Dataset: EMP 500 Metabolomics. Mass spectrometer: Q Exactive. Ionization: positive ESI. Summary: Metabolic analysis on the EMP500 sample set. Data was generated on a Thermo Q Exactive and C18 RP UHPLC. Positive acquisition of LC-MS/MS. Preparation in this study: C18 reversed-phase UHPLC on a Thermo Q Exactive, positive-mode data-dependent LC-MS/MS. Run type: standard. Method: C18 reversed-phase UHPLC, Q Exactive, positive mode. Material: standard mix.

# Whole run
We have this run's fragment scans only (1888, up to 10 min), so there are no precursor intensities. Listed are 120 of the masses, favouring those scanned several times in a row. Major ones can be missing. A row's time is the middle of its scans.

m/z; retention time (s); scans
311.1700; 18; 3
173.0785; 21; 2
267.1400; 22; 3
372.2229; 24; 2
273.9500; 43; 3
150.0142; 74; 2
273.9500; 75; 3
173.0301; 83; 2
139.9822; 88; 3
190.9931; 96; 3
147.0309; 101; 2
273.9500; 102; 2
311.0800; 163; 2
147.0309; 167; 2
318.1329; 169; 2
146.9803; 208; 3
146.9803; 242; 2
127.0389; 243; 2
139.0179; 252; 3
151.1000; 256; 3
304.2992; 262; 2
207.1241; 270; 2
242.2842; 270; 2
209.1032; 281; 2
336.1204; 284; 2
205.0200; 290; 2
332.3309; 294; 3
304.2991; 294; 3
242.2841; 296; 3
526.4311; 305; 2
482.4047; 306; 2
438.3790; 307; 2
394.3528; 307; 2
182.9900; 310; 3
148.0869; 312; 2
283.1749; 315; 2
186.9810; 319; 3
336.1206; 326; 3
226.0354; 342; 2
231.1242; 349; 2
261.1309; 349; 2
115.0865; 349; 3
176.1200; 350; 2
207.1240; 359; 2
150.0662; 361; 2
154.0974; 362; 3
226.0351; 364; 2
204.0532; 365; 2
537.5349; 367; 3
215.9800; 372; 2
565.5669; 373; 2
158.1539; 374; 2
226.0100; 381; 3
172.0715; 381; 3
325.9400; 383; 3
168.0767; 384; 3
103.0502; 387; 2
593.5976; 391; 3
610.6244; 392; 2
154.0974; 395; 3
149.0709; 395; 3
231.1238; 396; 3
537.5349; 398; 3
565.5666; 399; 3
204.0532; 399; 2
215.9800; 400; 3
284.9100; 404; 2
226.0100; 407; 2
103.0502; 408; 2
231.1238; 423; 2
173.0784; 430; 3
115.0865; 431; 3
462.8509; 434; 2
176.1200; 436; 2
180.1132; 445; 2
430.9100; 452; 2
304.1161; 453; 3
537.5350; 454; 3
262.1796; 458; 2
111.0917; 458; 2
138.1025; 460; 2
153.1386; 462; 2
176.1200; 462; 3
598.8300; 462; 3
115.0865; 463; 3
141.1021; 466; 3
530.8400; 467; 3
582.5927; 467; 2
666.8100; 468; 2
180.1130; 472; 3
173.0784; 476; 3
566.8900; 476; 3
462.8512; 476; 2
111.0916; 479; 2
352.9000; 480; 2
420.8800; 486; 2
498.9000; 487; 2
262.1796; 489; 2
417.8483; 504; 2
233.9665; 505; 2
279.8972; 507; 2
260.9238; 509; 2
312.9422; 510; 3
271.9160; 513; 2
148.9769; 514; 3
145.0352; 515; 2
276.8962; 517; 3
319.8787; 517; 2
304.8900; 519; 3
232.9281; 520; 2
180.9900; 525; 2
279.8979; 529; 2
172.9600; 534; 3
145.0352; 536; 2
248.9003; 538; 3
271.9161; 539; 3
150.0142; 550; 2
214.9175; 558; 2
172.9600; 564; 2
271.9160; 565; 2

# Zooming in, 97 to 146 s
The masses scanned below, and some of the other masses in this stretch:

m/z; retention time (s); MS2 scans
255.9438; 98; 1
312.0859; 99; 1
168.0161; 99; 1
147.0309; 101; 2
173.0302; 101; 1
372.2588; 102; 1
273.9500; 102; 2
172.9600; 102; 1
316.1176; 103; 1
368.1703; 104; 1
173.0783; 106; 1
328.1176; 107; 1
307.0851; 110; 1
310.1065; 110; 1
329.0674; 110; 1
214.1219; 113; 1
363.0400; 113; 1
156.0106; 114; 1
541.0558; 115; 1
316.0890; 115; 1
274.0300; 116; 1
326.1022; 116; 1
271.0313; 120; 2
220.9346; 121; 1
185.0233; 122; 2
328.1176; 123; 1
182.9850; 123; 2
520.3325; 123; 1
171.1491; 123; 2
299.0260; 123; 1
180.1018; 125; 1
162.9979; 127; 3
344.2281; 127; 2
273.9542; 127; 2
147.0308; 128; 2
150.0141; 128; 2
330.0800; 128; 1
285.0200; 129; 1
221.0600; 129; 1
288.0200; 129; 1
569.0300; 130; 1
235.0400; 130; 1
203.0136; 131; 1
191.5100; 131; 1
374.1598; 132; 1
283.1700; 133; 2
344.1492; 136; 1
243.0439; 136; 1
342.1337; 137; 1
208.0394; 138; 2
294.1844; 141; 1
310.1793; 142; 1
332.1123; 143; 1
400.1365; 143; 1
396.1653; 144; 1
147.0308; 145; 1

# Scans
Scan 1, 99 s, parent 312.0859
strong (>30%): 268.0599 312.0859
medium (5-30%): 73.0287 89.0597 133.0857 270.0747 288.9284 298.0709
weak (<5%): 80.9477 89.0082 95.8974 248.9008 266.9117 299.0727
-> Ion C17H14NO5+; neutral C17H13NO5, RDBE 12; structure open.
Annotated peaks: 73.0287 C3H5O2+; 268.0599 C15H10NO4+ (C2H4O lost); 270.0747 C15H12NO4+ (C2H2O lost); 298.0709 C16H12NO5+ (CH2 lost); 312.0859 C17H14NO5+ (precursor)

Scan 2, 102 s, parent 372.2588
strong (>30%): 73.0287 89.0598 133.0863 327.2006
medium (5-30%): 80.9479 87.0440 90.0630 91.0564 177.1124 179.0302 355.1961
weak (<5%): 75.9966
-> Likely formula C16H34O8 ([M+NH4]+, ion C16H38NO8+). Class: Organooxygen compounds.
Annotated peaks: 73.0287 C3H5O2+; 87.0440 C4H7O2+; 89.0598 C4H9O2+; 133.0863 C6H13O3+; 177.1124 C8H17O4+; 327.2006 C14H31O8+ (C2H7N lost)

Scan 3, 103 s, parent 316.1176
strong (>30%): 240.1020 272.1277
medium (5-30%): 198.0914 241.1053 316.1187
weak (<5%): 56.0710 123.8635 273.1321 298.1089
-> Ion formula probably C17H18NO5+.
Annotated peaks: 198.0914 C13H12NO+; 240.1020 C15H14NO2+ (C2H4O3 lost); 272.1277 C16H18NO3+ (CO2 lost); 316.1187 C17H18NO5+ (precursor)

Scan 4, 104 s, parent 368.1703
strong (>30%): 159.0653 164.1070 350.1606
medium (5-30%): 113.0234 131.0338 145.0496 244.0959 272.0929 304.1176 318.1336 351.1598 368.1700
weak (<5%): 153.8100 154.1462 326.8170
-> Likely formula C18H25NO7 ([M+H]+, ion C18H26NO7+).
Annotated peaks: 113.0234 C5H5O3+; 131.0338 C5H7O4+; 145.0496 C6H9O4+; 159.0653 C7H11O4+; 164.1070 C10H14NO+; 272.0929 C15H14NO4+; 304.1176 C16H18NO5+; 318.1336 C17H20NO5+; 350.1606 C18H24NO6+ (H2O lost); 368.1700 C18H26NO7+ (precursor)

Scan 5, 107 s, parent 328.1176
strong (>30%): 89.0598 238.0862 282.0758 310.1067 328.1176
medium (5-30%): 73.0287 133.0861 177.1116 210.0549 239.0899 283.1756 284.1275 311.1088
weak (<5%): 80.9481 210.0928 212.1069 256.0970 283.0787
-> Likely formula C18H17NO5 ([M+H]+, ion C18H18NO5+).
Annotated peaks: 73.0287 C3H5O2+; 210.0549 C13H8NO2+; 212.1069 C14H14NO+; 238.0862 C15H12NO2+ (C3H6O3 lost); 282.0758 C16H12NO4+ (C2H6O lost); 284.1275 C17H18NO3+ (CO2 lost); 310.1067 C18H16NO4+ (H2O lost); 328.1176 C18H18NO5+ (precursor)

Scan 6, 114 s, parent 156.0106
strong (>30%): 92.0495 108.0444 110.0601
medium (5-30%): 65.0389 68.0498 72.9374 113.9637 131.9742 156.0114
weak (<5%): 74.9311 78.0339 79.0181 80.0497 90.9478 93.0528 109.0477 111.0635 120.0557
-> Best structure, with high confidence: Sulfanilic acid, Nc1ccc(S(=O)(=O)O)cc1 (C6H7NO3S, [M+H-H2O]+).
Structure candidates for C6H7NO3S [M+H-H2O]+, most likely first: Sulfanilic acid, Nc1ccc(S(=O)(=O)O)cc1: 0.98; not listed: 0.02
Annotated peaks: 65.0389 C5H5+ (CHNO2S lost); 68.0498 C4H6N+ (C2O2S lost); 92.0495 C6H6N+ (piece *c1ccc(N)cc1); 108.0444 C6H6NO+ (OS lost); 113.9637 C3NO2S+ (C3H6 lost); 156.0114 C6H6NO2S+ (precursor)

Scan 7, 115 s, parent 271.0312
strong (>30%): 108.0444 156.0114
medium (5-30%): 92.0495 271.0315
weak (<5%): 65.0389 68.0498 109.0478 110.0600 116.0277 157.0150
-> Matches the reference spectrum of sulfamethizole. Formula C9H10N4O2S2, ion [M+H]+, structure Cc1nnc(NS(=O)(=O)c2ccc(N)cc2)s1.
Annotated peaks: 65.0389 C5H5+; 68.0498 C4H6N+; 92.0495 C6H6N+ (piece *c1ccc(N)cc1); 108.0444 C6H6NO+; 110.0600 C6H8NO+; 116.0277 C3H6N3S+; 156.0114 C6H6NO2S+ (piece *S(=O)(=O)c1ccc(N)cc1); 271.0315 C9H11N4O2S2+ (precursor)

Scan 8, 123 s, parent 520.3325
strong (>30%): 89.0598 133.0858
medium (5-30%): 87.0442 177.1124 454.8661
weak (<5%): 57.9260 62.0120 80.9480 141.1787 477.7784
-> Best structure, with high confidence: undecaethylene glycol, OCCOCCOCCOCCOCCOCCOCCOCCOCCOCCOCCO (C22H46O12, [M+NH4]+).
Structure candidates for C22H46O12 [M+NH4]+, most likely first: undecaethylene glycol, OCCOCCOCCOCCOCCOCCOCCOCCOCCOCCOCCO: 0.95; not listed: 0.05
Annotated peaks: 87.0442 C4H7O2+; 89.0598 C4H9O2+ (piece *CCOCCO); 133.0858 C6H13O3+ (piece *CCOCCOCCO); 177.1124 C8H17O4+ (piece *CCOCCOCCOCCO)

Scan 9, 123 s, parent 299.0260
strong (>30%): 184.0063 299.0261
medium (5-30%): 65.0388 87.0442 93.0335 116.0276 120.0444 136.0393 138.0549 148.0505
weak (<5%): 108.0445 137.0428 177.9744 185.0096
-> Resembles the [M+H]+ spectrum of sulfamethizole (Cc1nnc(NS(=O)(=O)c2ccc(N)cc2)s1, m/z 271.0318); the precursor differs by +CO. So [M+H]+ of C10H10N4O3S2. The scaffold is a hypothesis.
Annotated peaks: 65.0388 C5H5+; 93.0335 C6H5O+; 108.0445 C6H6NO+; 116.0276 C3H6N3S+; 120.0444 C7H6NO+; 136.0393 C7H6NO2+; 138.0549 C7H8NO2+; 148.0505 C7H6N3O+; 177.9744 C3H4N3O2S2+; 184.0063 C7H6NO3S+; 299.0261 C10H11N4O3S2+ (precursor)

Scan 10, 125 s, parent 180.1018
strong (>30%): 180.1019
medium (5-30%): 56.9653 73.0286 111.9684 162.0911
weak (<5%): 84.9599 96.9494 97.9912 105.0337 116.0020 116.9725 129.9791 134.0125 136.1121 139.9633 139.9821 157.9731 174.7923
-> Composition C10H14NO2+; not identified further. This scan alone may not settle the call.

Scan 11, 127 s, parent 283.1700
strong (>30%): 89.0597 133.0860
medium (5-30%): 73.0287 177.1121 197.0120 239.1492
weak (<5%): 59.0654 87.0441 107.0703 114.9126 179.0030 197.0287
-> By mass alone: 89.0597 C4H9O2+, 73.0287 C3H5O2+.

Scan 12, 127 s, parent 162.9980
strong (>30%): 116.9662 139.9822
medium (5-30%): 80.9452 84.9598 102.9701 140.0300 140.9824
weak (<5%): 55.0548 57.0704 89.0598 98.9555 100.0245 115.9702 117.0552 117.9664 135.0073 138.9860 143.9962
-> Likely inorganic or metal-containing ion.

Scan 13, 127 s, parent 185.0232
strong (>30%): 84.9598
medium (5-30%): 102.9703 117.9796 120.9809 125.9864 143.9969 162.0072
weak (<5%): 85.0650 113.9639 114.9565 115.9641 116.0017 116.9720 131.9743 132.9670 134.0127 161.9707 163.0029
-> Probably not a sample metabolite as such: calcium adduct ion, CaC5H9N2O3+.

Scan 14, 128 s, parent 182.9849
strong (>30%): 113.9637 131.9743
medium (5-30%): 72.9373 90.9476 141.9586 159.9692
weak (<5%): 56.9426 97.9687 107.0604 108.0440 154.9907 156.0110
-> Likely inorganic or metal-containing ion.

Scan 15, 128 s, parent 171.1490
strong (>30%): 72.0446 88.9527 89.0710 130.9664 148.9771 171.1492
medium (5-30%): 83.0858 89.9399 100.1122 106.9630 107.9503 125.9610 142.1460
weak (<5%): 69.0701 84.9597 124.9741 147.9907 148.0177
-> Likely formula C9H18N2O ([M+H]+, ion C9H19N2O+). Much of the strong signal is not assigned to this ion.

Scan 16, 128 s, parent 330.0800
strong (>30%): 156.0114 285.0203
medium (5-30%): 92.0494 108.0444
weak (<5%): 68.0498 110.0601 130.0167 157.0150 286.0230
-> By mass alone: 92.0494 C6H6N+. Formula candidates: C17H16NO4S+ 0.18.

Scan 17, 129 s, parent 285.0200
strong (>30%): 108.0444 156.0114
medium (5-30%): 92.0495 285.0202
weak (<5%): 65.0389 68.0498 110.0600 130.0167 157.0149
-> Putatively Sulfachloropyridazine (C10H9ClN4O2S, [M+H]+): Nc1ccc(S(=O)(=O)Nc2ccc(Cl)nn2)cc1 Stereochemistry is not determined.
Annotated peaks: 65.0389 C5H5+; 68.0498 C4H6N+; 92.0495 C6H6N+ (piece *c1ccc(N)cc1); 108.0444 C6H6NO+; 110.0600 C6H8NO+; 130.0167 C4H5ClN3+ (piece *Nc1ccc(Cl)nn1); 156.0114 C6H6NO2S+ (piece *S(=O)(=O)c1ccc(N)cc1); 285.0202 C10H10ClN4O2S+ (precursor)

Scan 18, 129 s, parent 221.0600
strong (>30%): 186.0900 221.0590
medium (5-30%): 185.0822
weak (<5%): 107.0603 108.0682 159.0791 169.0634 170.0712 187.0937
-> Likely formula C10H9ClN4 ([M+H]+, ion C10H10ClN4+). This scan alone may not settle the call.
Structure candidates for C10H9ClN4 [M+H]+, most likely first: 4-N-(6-chloropyridazin-3-yl)benzene-1,4-diamine, Nc1ccc(Nc2ccc(Cl)nn2)cc1: 0.21; 4-N-(5-chloropyrimidin-2-yl)benzene-1,4-diamine, Nc1ccc(Nc2ncc(Cl)cn2)cc1: 0.03; not listed: 0.76
Annotated peaks: 185.0822 C10H9N4+ (HCl lost); 186.0900 C10H10N4+•; 221.0590 C10H10ClN4+ (precursor)

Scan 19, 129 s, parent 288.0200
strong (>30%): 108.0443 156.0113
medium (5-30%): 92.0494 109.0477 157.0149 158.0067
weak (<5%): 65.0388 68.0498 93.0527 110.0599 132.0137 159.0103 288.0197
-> Tentatively Cc1onc(NS(=O)(=O)c2ccc(N)cc2)c1Cl (C10H10ClN3O3S, [M+H]+).
Structure candidates for C10H10ClN3O3S [M+H]+, most likely first: Cc1onc(NS(=O)(=O)c2ccc(N)cc2)c1Cl: 0.67; not listed: 0.33
Annotated peaks: 92.0494 C6H6N+; 108.0443 C6H6NO+; 110.0599 C6H8NO+; 156.0113 C6H6NO2S+; 288.0197 C10H11ClN3O3S+ (precursor)

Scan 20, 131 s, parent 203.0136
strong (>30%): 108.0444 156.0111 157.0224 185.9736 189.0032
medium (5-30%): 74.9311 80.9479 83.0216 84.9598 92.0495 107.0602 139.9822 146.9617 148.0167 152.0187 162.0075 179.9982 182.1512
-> By mass alone: 107.0602 C6H7N2+.

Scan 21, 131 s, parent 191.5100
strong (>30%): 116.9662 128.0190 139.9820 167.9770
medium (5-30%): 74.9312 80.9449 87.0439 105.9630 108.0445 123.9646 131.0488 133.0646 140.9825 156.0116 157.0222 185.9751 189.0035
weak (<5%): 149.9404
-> Likely inorganic or metal-containing ion.

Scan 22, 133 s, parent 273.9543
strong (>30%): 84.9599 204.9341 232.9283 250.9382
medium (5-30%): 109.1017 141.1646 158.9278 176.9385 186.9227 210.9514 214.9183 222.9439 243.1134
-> Likely inorganic or metal-containing ion.

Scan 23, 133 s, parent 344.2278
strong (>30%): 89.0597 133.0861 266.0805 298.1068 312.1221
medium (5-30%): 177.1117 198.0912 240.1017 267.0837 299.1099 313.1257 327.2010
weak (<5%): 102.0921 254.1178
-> Composition C14H34NO8+; not identified further. Much of the strong signal is not assigned to this ion.

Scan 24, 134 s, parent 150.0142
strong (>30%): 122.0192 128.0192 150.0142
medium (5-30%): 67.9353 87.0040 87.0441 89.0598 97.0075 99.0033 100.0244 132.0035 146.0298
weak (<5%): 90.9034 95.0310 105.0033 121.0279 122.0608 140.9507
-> Losses from the precursor: H2O to 132.0035, CO to 122.0192.

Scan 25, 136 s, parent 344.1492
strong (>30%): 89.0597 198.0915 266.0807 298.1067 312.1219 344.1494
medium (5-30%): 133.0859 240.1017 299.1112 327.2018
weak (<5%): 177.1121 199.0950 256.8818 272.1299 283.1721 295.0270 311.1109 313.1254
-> Likely formula C19H21NO5 ([M+H]+, ion C19H22NO5+).
Annotated peaks: 198.0915 C13H12NO+; 240.1017 C15H14NO2+; 266.0807 C16H12NO3+; 298.1067 C17H16NO4+ (C2H6O lost); 312.1219 C18H18NO4+ (CH4O lost); 344.1494 C19H22NO5+ (precursor)

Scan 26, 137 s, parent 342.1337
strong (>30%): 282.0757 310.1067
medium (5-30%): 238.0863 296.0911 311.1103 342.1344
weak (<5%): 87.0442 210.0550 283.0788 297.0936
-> Ion formula probably C19H20NO5+.
Annotated peaks: 238.0863 C15H12NO2+; 282.0757 C16H12NO4+ (C3H8O lost); 296.0911 C17H14NO4+ (C2H6O lost); 310.1067 C18H16NO4+ (CH4O lost); 342.1344 C19H20NO5+ (precursor)

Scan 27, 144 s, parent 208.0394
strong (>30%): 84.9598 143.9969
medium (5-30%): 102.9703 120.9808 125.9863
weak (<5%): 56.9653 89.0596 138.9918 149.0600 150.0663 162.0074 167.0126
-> Probably not a sample metabolite as such: calcium adduct ion, CaC7H10N3O2+.

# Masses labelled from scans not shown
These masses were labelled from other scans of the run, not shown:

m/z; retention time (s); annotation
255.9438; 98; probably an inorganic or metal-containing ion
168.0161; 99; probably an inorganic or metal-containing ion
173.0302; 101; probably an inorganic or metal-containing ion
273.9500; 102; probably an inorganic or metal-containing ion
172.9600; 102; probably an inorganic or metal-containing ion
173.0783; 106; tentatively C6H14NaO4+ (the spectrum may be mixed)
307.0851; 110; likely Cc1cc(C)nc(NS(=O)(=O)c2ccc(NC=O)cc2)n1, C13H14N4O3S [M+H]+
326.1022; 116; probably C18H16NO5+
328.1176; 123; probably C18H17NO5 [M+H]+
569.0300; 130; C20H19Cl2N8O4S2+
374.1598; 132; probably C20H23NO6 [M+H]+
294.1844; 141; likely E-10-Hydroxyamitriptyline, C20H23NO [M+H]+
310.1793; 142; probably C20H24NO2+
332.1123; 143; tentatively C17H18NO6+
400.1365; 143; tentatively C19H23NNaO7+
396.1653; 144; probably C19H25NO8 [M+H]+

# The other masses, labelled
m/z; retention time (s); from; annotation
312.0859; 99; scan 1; C17H14NO5+
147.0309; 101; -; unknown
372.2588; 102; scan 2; probably C16H34O8 [M+NH4]+
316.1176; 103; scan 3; tentatively C17H18NO5+
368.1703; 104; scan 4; probably C18H25NO7 [M+H]+
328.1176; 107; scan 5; probably C18H17NO5 [M+H]+
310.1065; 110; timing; probably [M+H-H2O]+ of the molecule that gives 328.1176 (C18H17NO5)
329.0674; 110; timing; probably [M+Na]+ of the molecule that gives 307.0851 (likely Cc1cc(C)nc(NS(=O)(=O)c2ccc(NC=O)cc2)n1)
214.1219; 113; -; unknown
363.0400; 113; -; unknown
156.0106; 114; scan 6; Sulfanilic acid, C6H7NO3S [M+H-H2O]+, usually a lab contaminant
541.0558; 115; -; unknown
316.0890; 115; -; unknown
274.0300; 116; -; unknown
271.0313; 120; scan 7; putatively sulfamethizole, C9H10N4O2S2 [M+H]+, often an added standard
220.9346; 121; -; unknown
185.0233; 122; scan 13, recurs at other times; probably a calcium adduct ion (perhaps background, or a peak's tail)
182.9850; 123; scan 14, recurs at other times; probably an inorganic or metal-containing ion (perhaps background, or a peak's tail)
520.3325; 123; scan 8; undecaethylene glycol, C22H46O12 [M+NH4]+, usually a lab contaminant
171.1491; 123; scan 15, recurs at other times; probably C9H18N2O [M+H]+ (the spectrum may be mixed) (perhaps background, or a peak's tail)
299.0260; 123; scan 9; probably C10H10N4O3S2 [M+H]+
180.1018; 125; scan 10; probably C10H14NO2+
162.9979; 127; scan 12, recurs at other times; probably an inorganic or metal-containing ion (perhaps background, or a peak's tail)
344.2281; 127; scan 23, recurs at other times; probably C14H34NO8+ (the spectrum may be mixed) (perhaps background, or a peak's tail)
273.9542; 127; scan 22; probably an inorganic or metal-containing ion
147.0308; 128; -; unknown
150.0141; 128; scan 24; unknown
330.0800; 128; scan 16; unknown
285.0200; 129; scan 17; putatively Sulfachloropyridazine, C10H9ClN4O2S [M+H]+, often an added standard
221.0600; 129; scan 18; probably C10H9ClN4 [M+H]+
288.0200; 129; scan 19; tentatively Cc1onc(NS(=O)(=O)c2ccc(N)cc2)c1Cl, C10H10ClN3O3S [M+H]+, often an added standard
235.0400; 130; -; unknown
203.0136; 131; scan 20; unknown
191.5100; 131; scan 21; probably an inorganic or metal-containing ion
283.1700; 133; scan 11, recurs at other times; unknown (perhaps background, or a peak's tail)
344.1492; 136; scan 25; probably C19H21NO5 [M+H]+
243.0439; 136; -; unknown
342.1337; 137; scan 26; tentatively C19H20NO5+
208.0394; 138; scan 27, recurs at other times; probably a calcium adduct ion (perhaps background, or a peak's tail)
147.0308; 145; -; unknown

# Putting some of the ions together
- At 107 s, 2 masses probably come from one molecule, C18H17NO5: 328.1176 [M+H]+ and 310.1065 [M+H-H2O]+.
- At 110 s, 2 masses probably come from one molecule, likely Cc1cc(C)nc(NS(=O)(=O)c2ccc(NC=O)cc2)n1 (C13H14N4O3S): 307.0851 [M+H]+ and 329.0674 [M+Na]+.